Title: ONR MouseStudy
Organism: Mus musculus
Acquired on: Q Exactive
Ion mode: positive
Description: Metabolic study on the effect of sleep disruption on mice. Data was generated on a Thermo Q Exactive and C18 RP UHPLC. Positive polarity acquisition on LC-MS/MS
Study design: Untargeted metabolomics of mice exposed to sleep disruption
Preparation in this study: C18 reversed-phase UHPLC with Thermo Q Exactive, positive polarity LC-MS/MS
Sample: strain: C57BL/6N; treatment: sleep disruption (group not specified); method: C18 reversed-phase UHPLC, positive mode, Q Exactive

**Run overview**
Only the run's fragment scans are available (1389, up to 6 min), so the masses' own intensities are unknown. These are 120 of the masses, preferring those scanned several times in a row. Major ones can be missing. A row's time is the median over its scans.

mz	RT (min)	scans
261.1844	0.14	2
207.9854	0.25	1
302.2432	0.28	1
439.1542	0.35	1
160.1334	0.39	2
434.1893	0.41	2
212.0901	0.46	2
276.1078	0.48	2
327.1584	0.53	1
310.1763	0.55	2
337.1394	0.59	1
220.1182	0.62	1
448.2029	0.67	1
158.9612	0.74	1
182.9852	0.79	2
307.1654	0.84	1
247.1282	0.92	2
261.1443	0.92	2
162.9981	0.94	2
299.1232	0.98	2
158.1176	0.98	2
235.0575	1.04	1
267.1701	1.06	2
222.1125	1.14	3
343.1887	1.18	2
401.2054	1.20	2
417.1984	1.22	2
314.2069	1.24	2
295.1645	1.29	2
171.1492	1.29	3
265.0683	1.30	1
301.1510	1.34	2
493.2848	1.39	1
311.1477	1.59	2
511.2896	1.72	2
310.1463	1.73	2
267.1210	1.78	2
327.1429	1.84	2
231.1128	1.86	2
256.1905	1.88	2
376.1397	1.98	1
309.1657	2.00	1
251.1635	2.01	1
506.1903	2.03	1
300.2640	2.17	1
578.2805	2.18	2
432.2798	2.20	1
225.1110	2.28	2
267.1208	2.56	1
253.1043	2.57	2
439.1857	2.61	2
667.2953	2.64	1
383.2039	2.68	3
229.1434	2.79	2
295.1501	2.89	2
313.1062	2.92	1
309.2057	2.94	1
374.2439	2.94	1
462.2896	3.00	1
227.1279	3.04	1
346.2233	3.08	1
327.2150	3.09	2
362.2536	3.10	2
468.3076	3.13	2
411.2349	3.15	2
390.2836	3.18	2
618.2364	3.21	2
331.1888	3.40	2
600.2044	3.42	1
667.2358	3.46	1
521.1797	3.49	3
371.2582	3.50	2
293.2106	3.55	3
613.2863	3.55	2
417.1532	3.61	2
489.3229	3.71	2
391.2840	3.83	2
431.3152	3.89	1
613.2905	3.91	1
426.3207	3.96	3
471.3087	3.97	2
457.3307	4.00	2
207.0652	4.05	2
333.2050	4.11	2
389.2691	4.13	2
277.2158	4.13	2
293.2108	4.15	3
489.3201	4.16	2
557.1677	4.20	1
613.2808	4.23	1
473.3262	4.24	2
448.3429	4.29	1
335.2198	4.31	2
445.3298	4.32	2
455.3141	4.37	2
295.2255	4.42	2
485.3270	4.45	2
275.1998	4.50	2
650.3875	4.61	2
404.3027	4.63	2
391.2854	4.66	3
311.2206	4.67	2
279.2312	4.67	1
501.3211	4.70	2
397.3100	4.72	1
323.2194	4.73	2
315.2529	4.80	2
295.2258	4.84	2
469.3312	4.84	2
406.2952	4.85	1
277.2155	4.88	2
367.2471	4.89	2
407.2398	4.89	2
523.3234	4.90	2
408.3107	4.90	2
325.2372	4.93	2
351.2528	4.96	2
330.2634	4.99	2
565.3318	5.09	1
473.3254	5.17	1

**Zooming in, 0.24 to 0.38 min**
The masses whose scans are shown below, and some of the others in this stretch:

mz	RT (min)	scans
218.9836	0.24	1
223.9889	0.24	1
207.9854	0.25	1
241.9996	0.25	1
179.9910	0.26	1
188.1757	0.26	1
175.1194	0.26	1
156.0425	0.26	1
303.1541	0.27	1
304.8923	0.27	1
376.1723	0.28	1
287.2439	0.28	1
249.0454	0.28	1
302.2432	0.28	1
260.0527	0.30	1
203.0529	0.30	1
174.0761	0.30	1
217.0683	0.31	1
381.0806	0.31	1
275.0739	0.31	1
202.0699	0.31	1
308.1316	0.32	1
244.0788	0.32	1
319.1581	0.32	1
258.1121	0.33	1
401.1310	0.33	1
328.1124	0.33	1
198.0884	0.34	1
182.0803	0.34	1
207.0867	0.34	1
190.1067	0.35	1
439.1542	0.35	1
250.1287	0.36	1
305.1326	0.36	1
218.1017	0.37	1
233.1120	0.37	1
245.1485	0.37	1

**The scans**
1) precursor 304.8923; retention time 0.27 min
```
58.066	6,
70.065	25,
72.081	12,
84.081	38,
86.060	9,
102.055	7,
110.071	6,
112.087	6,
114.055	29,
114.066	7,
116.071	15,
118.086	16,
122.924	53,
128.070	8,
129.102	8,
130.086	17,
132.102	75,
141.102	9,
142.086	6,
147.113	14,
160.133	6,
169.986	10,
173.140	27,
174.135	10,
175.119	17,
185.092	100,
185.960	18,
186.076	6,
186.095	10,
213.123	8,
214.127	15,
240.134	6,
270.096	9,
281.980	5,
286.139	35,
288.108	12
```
Fragments with one fitting formula: 102.055 C4H8NO2+, 86.060 C4H8NO+, 84.081 C5H10N+, 72.081 C4H10N+, 70.065 C4H8N+, 58.066 C3H8N+. Often a marker: 84.081 (lysine or pipecolate immonium), 70.065 (proline immonium); isomers are possible.

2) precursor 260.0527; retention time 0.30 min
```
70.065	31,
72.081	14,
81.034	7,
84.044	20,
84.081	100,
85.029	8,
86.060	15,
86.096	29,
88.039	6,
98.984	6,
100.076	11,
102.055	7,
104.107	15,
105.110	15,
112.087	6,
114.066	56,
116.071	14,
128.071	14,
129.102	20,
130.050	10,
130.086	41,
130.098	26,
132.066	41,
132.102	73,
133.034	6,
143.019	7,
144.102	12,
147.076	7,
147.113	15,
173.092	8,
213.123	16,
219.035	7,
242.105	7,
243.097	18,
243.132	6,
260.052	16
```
Best ion formula, uncertain: C6H15NO8P+. This spectrum alone may not be enough to confirm it. Confidence 0.55.
Fragment ions:
m/z 260.052 C6H15NO8P+ (precursor)
m/z 132.066 C5H10NO3+
m/z 130.086 C6H12NO2+
m/z 130.050 C5H8NO3+
m/z 128.071 C6H10NO2+
m/z 104.107 C5H14NO+
m/z 102.055 C4H8NO2+
m/z 100.076 C5H10NO+
m/z 98.984 H4O4P+
m/z 88.039 C3H6NO2+
m/z 86.096 C5H12N+
m/z 86.060 C4H8NO+
m/z 85.029 C4H5O2+
m/z 84.081 C5H10N+
m/z 84.044 C4H6NO+
m/z 81.034 C5H5O+
m/z 72.081 C4H10N+
m/z 70.065 C4H8N+
Possible structures for C6H14NO8P [M+H]+ (probability):
0.39 glycero-3-phosphoserine, NC(COP(=O)(O)OCC(O)CO)C(=O)O
0.61 other

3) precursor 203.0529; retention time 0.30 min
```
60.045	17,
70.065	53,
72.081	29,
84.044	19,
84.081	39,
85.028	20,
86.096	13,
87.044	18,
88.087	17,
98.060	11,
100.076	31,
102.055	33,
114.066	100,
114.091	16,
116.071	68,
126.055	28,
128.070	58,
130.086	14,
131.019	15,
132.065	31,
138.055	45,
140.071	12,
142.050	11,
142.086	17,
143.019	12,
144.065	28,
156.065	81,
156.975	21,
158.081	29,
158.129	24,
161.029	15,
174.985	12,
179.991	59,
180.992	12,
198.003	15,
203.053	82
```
Fragments with one fitting formula: 87.044 C4H7O2+, 84.044 C4H6NO+, 60.045 C2H6NO+. Often a marker: 84.044 (glutamate or glutamine fragment); isomers are possible.

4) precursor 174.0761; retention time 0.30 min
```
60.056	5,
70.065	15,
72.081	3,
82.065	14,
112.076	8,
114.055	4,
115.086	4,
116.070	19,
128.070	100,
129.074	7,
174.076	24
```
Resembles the [M+H]+ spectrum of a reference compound (CCC(NC(C)C(=O)O)C(=O)O, m/z 176.0917); the precursor differs by -H2. Formula C7H11NO4, [M+H]+. The formula is firmer than the structure.
Fragment ions:
m/z 174.076 C7H12NO4+ (precursor)
m/z 128.070 C6H10NO2+ (CH2O2 lost)
m/z 116.070 C5H10NO2+ (C2H2O2 lost)
m/z 114.055 C5H8NO2+ (C2H4O2 lost)
m/z 82.065 C5H8N+ (C2H4O4 lost)
m/z 70.065 C4H8N+

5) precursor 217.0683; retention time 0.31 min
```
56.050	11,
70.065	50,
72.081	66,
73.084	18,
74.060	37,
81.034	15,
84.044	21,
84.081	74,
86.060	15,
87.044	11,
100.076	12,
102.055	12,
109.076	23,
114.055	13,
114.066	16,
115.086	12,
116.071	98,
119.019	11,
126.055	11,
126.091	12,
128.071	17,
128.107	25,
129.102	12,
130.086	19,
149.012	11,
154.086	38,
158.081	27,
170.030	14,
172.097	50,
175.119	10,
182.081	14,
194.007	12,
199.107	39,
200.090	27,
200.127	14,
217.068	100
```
Fragments with one fitting formula: 114.055 C5H8NO2+, 109.076 C6H9N2+, 87.044 C4H7O2+, 86.060 C4H8NO+, 84.044 C4H6NO+, 74.060 C3H8NO+, 70.065 C4H8N+, 56.050 C3H6N+. Often a marker: 84.044 (glutamate or glutamine fragment), 70.065 (proline immonium); isomers are possible.

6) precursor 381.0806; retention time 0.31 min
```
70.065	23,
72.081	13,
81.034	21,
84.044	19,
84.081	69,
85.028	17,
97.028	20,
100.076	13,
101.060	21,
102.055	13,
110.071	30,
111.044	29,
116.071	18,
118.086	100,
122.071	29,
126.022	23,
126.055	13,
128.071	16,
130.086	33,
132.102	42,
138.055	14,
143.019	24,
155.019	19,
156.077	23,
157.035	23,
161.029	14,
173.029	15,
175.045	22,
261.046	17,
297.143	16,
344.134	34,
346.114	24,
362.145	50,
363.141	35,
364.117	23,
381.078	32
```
Fragments with one fitting formula: 128.071 C6H10NO2+, 118.086 C5H12NO2+, 116.071 C5H10NO2+, 102.055 C4H8NO2+, 85.028 C4H5O2+, 84.081 C5H10N+, 84.044 C4H6NO+, 72.081 C4H10N+, 70.065 C4H8N+. Often a marker: 84.081 (lysine or pipecolate immonium), 84.044 (glutamate or glutamine fragment), 70.065 (proline immonium); isomers are possible.

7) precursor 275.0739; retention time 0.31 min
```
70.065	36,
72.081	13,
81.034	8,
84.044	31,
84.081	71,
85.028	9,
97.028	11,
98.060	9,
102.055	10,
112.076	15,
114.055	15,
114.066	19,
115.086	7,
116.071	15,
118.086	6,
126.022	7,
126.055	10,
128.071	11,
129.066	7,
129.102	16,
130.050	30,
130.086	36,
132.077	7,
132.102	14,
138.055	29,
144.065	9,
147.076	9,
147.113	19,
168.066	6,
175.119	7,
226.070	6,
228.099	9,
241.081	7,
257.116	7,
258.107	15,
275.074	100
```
Ion C10H12N4NaO4+, likely [M+Na]+ of C10H12N4O4; structure open. This scan alone may not settle the call. Confidence 0.81.
Fragment ions:
m/z 275.074 C10H12N4NaO4+ (precursor)
m/z 168.066 C8H10NO3+
m/z 144.065 C6H10NO3+
m/z 138.055 C7H8NO2+
m/z 132.077 C4H10N3O2+
m/z 130.050 C5H8NO3+
m/z 129.066 C5H9N2O2+
m/z 128.071 C6H10NO2+
m/z 126.055 C6H8NO2+
m/z 116.071 C5H10NO2+
m/z 114.066 C4H8N3O+
m/z 114.055 C5H8NO2+
m/z 112.076 C6H10NO+
m/z 102.055 C4H8NO2+
m/z 98.060 C5H8NO+
m/z 97.028 C5H5O2+
m/z 85.028 C4H5O2+
m/z 84.081 C5H10N+
m/z 84.044 C4H6NO+
m/z 81.034 C5H5O+
m/z 72.081 C4H10N+
m/z 70.065 C4H8N+
Possible structures for C10H12N4O4 [M+Na]+ (probability):
0.23 Deoxyinosine, O=c1[nH]cnc2c1ncn2C1CC(O)C(CO)O1
0.77 other

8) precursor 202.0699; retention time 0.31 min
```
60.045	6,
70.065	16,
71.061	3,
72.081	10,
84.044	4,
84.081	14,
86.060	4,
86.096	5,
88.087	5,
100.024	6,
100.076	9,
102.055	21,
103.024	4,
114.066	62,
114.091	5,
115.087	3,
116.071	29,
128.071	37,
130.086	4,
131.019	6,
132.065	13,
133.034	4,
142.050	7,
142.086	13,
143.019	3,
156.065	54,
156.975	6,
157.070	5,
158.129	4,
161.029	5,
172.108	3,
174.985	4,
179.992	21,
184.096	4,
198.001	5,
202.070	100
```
Ion C8H12NO5+, likely [M+H]+ of C8H11NO5; structure open. Confidence 0.74. Class: Carboxylic acids and derivatives.
Fragment ions:
m/z 202.070 C8H12NO5+ (precursor)
m/z 156.065 C7H10NO3+ (CH2O2 lost)
m/z 142.050 C6H8NO3+ (C2H4O2 lost)
m/z 132.065 C5H10NO3+ (C3H2O2 lost)
m/z 130.086 C6H12NO2+ (C2O3 lost)
m/z 128.071 C6H10NO2+ (C2H2O3 lost)
m/z 116.071 C5H10NO2+ (C3H2O3 lost)
m/z 114.091 C6H12NO+ (C2O4 lost)
m/z 102.055 C4H8NO2+
m/z 100.076 C5H10NO+
m/z 86.096 C5H12N+
m/z 86.060 C4H8NO+
m/z 84.081 C5H10N+
m/z 84.044 C4H6NO+
m/z 72.081 C4H10N+
m/z 70.065 C4H8N+
m/z 60.045 C2H6NO+

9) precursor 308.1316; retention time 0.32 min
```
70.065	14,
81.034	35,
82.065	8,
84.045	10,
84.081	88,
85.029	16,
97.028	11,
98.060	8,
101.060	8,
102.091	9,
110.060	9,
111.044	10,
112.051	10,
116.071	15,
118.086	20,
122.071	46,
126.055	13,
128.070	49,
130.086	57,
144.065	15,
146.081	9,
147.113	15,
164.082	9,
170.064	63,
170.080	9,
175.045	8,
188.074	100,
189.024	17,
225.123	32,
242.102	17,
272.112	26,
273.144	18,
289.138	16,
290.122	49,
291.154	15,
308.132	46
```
Candidate ion formulas, none certain: C16H22NO3S+ 0.39. Losses from the precursor: H2O to 290.122. Fragments with one fitting formula: 147.113 C6H15N2O2+, 146.081 C6H12NO3+, 144.065 C6H10NO3+, 118.086 C5H12NO2+, 116.071 C5H10NO2+, 85.029 C4H5O2+, 84.081 C5H10N+, 84.045 C4H6NO+, 82.065 C5H8N+, 70.065 C4H8N+. Often a marker: 84.081 (lysine or pipecolate immonium); isomers are possible.

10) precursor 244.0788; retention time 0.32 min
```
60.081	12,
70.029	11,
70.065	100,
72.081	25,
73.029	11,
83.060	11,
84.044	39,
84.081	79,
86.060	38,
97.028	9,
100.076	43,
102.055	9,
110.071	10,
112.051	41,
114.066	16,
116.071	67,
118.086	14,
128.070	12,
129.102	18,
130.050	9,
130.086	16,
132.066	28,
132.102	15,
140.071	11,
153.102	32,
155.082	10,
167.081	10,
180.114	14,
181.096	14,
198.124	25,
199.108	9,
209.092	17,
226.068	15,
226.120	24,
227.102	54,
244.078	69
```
Ion C8H15NNaO6+, likely [M+Na]+ of C8H15NO6; structure open. This scan alone may not settle the call. Confidence 0.92.
Fragment ions:
m/z 244.078 C8H15NNaO6+ (precursor)
m/z 226.068 C8H13NNaO5+ (H2O lost)
m/z 140.071 C7H10NO2+
m/z 132.102 C6H14NO2+
m/z 132.066 C5H10NO3+
m/z 130.086 C6H12NO2+
m/z 130.050 C5H8NO3+
m/z 128.070 C6H10NO2+
m/z 118.086 C5H12NO2+
m/z 116.071 C5H10NO2+
m/z 102.055 C4H8NO2+
m/z 100.076 C5H10NO+
m/z 97.028 C5H5O2+
m/z 86.060 C4H8NO+
m/z 84.081 C5H10N+
m/z 84.044 C4H6NO+
m/z 73.029 C3H5O2+
m/z 72.081 C4H10N+
m/z 70.065 C4H8N+
m/z 70.029 C3H4NO+
m/z 60.081 C3H10N+
Possible structures for C8H15NO6 [M+Na]+ (probability):
0.43 N-acetylglucosamine, CC(=O)NC1C(O)OC(CO)C(O)C1O
0.07 N-Acetyl-D-Mannosamine, CC(=O)NC(C=O)C(O)C(O)C(O)CO
0.06 CN(C=O)C1C(O)OC(CO)C(O)C1O
0.44 other

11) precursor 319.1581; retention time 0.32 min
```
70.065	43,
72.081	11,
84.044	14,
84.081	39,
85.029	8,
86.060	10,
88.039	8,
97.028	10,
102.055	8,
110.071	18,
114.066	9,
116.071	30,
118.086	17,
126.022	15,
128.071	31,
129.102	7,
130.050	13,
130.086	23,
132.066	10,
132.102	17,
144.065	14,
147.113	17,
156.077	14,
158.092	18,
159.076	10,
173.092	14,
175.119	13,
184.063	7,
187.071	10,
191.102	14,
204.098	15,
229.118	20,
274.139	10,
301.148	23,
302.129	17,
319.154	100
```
Losses from the precursor: H2O to 301.148. Fragments with one fitting formula: 147.113 C6H15N2O2+, 132.066 C5H10NO3+, 118.086 C5H12NO2+, 116.071 C5H10NO2+, 102.055 C4H8NO2+, 88.039 C3H6NO2+, 86.060 C4H8NO+, 85.029 C4H5O2+, 84.081 C5H10N+, 84.044 C4H6NO+, 72.081 C4H10N+, 70.065 C4H8N+. Often a marker: 84.081 (lysine or pipecolate immonium), 84.044 (glutamate or glutamine fragment), 70.065 (proline immonium); isomers are possible.

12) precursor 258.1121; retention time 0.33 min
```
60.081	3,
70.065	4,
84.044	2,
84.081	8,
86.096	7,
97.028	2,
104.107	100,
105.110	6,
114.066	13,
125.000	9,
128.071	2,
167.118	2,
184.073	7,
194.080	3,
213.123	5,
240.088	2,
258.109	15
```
Candidate ion formulas, none certain: C15H16NO3+ 0.42. Fragments with one fitting formula: 104.107 C5H14NO+, 86.096 C5H12N+, 84.081 C5H10N+. Often a marker: 104.107 (choline); isomers are possible.

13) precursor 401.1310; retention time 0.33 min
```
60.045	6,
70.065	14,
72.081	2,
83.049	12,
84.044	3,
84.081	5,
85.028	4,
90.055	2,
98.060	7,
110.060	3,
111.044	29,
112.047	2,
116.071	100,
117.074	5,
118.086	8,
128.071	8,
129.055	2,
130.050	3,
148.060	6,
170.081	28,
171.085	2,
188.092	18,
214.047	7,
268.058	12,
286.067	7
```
Candidate ion formulas, none certain: C15H21N4O9+ 0.26. Fragments with one fitting formula: 118.086 C5H12NO2+, 116.071 C5H10NO2+, 70.065 C4H8N+, 60.045 C2H6NO+.

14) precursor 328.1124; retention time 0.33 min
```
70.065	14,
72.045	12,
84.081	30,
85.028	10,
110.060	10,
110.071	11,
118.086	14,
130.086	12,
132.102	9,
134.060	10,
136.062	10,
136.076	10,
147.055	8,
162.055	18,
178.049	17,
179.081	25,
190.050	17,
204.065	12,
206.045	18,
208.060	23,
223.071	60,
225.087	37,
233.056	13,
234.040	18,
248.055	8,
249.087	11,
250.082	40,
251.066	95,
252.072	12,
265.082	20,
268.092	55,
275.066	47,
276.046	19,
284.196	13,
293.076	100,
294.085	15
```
Reads as metal adduct ion. Confidence 0.56.

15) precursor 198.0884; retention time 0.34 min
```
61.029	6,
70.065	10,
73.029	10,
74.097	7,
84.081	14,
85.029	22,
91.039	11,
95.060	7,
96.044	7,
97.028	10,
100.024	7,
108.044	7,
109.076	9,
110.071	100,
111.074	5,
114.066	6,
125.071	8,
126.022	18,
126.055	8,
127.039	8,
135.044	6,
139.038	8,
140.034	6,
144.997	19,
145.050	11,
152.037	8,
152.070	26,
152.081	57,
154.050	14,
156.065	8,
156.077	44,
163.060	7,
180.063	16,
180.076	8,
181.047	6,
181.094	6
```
Ion C8H12N3O3+, likely [M+H]+ of C8H11N3O3; structure open. This scan alone may not settle the call. Confidence 0.89.
Fragment ions:
m/z 180.076 C8H10N3O2+ (H2O lost)
m/z 156.077 C6H10N3O2+ (C2H2O lost)
m/z 156.065 C7H10NO3+ (CH2N2 lost)
m/z 154.050 C7H8NO3+ (CH4N2 lost)
m/z 152.081 C7H10N3O+ (CH2O2 lost)
m/z 140.034 C6H6NO3+ (C2H6N2 lost)
m/z 139.038 C7H7O3+ (CH5N3 lost)
m/z 127.039 C6H7O3+ (C2H5N3 lost)
m/z 126.055 C6H8NO2+ (C2H4N2O lost)
m/z 125.071 C6H9N2O+ (C2H3NO2 lost)
m/z 114.066 C4H8N3O+ (C4H4O2 lost)
m/z 110.071 C5H8N3+ (C3H4O3 lost)
m/z 109.076 C6H9N2+ (C2H3NO3 lost)
m/z 108.044 C6H6NO+ (C2H6N2O2 lost)
m/z 97.028 C5H5O2+
m/z 96.044 C5H6NO+
m/z 95.060 C5H7N2+
m/z 91.039 C3H7O3+
m/z 85.029 C4H5O2+
m/z 84.081 C5H10N+
m/z 73.029 C3H5O2+
m/z 70.065 C4H8N+
Possible structures for C8H11N3O3 [M+H]+ (probability):
0.45 N-Acetylhistidine, CC(=O)NC(Cc1cnc[nH]1)C(=O)O
0.55 other

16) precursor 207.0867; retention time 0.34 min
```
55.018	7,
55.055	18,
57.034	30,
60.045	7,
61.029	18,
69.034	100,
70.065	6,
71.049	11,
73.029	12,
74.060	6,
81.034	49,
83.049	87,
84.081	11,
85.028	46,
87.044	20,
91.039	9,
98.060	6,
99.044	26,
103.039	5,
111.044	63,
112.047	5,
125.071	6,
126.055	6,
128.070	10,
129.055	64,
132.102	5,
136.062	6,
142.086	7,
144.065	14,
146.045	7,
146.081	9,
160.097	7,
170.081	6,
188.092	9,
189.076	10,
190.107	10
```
Losses from the precursor: H2O to 189.076, C6H10O4 to 61.029. Fragments with one fitting formula: 146.081 C6H12NO3+, 144.065 C6H10NO3+, 103.039 C4H7O3+, 91.039 C3H7O3+, 87.044 C4H7O2+, 85.028 C4H5O2+, 84.081 C5H10N+, 74.060 C3H8NO+, 73.029 C3H5O2+, 71.049 C4H7O+, 70.065 C4H8N+, 69.034 C4H5O+, 61.029 C2H5O2+, 60.045 C2H6NO+, 57.034 C3H5O+, 55.055 C4H7+, 55.018 C3H3O+.

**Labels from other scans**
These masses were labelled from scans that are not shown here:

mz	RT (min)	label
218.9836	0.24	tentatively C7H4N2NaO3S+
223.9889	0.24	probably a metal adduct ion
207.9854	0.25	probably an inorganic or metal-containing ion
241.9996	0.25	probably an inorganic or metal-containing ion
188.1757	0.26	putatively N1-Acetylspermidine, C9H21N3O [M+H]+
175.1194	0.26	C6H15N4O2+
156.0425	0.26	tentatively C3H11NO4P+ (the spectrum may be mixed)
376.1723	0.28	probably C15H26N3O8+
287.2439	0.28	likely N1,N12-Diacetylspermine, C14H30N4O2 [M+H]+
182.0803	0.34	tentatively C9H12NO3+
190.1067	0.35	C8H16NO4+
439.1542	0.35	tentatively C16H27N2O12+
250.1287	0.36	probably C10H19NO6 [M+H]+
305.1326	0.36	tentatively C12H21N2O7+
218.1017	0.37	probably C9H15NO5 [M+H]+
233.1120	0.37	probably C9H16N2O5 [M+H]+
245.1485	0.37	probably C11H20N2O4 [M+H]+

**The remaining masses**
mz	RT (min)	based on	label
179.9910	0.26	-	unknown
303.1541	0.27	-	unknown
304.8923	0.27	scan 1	unknown
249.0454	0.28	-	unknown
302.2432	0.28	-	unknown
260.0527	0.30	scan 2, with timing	tentatively C6H15NO8P+, though it may just be [M+K]+ of the molecule that gives 244.0788 (C8H15NO6)
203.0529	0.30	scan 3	unknown
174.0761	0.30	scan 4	probably C7H11NO4 [M+H]+
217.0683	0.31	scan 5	unknown
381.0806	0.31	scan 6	unknown
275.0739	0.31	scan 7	probably C10H12N4O4 [M+Na]+
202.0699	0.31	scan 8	probably C8H11NO5 [M+H]+
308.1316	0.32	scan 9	unknown
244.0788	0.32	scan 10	probably C8H15NO6 [M+Na]+
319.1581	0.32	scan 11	unknown
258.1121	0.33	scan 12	unknown
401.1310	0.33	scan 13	unknown
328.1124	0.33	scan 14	probably a metal adduct ion
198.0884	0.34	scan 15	probably C8H11N3O3 [M+H]+
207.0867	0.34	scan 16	unknown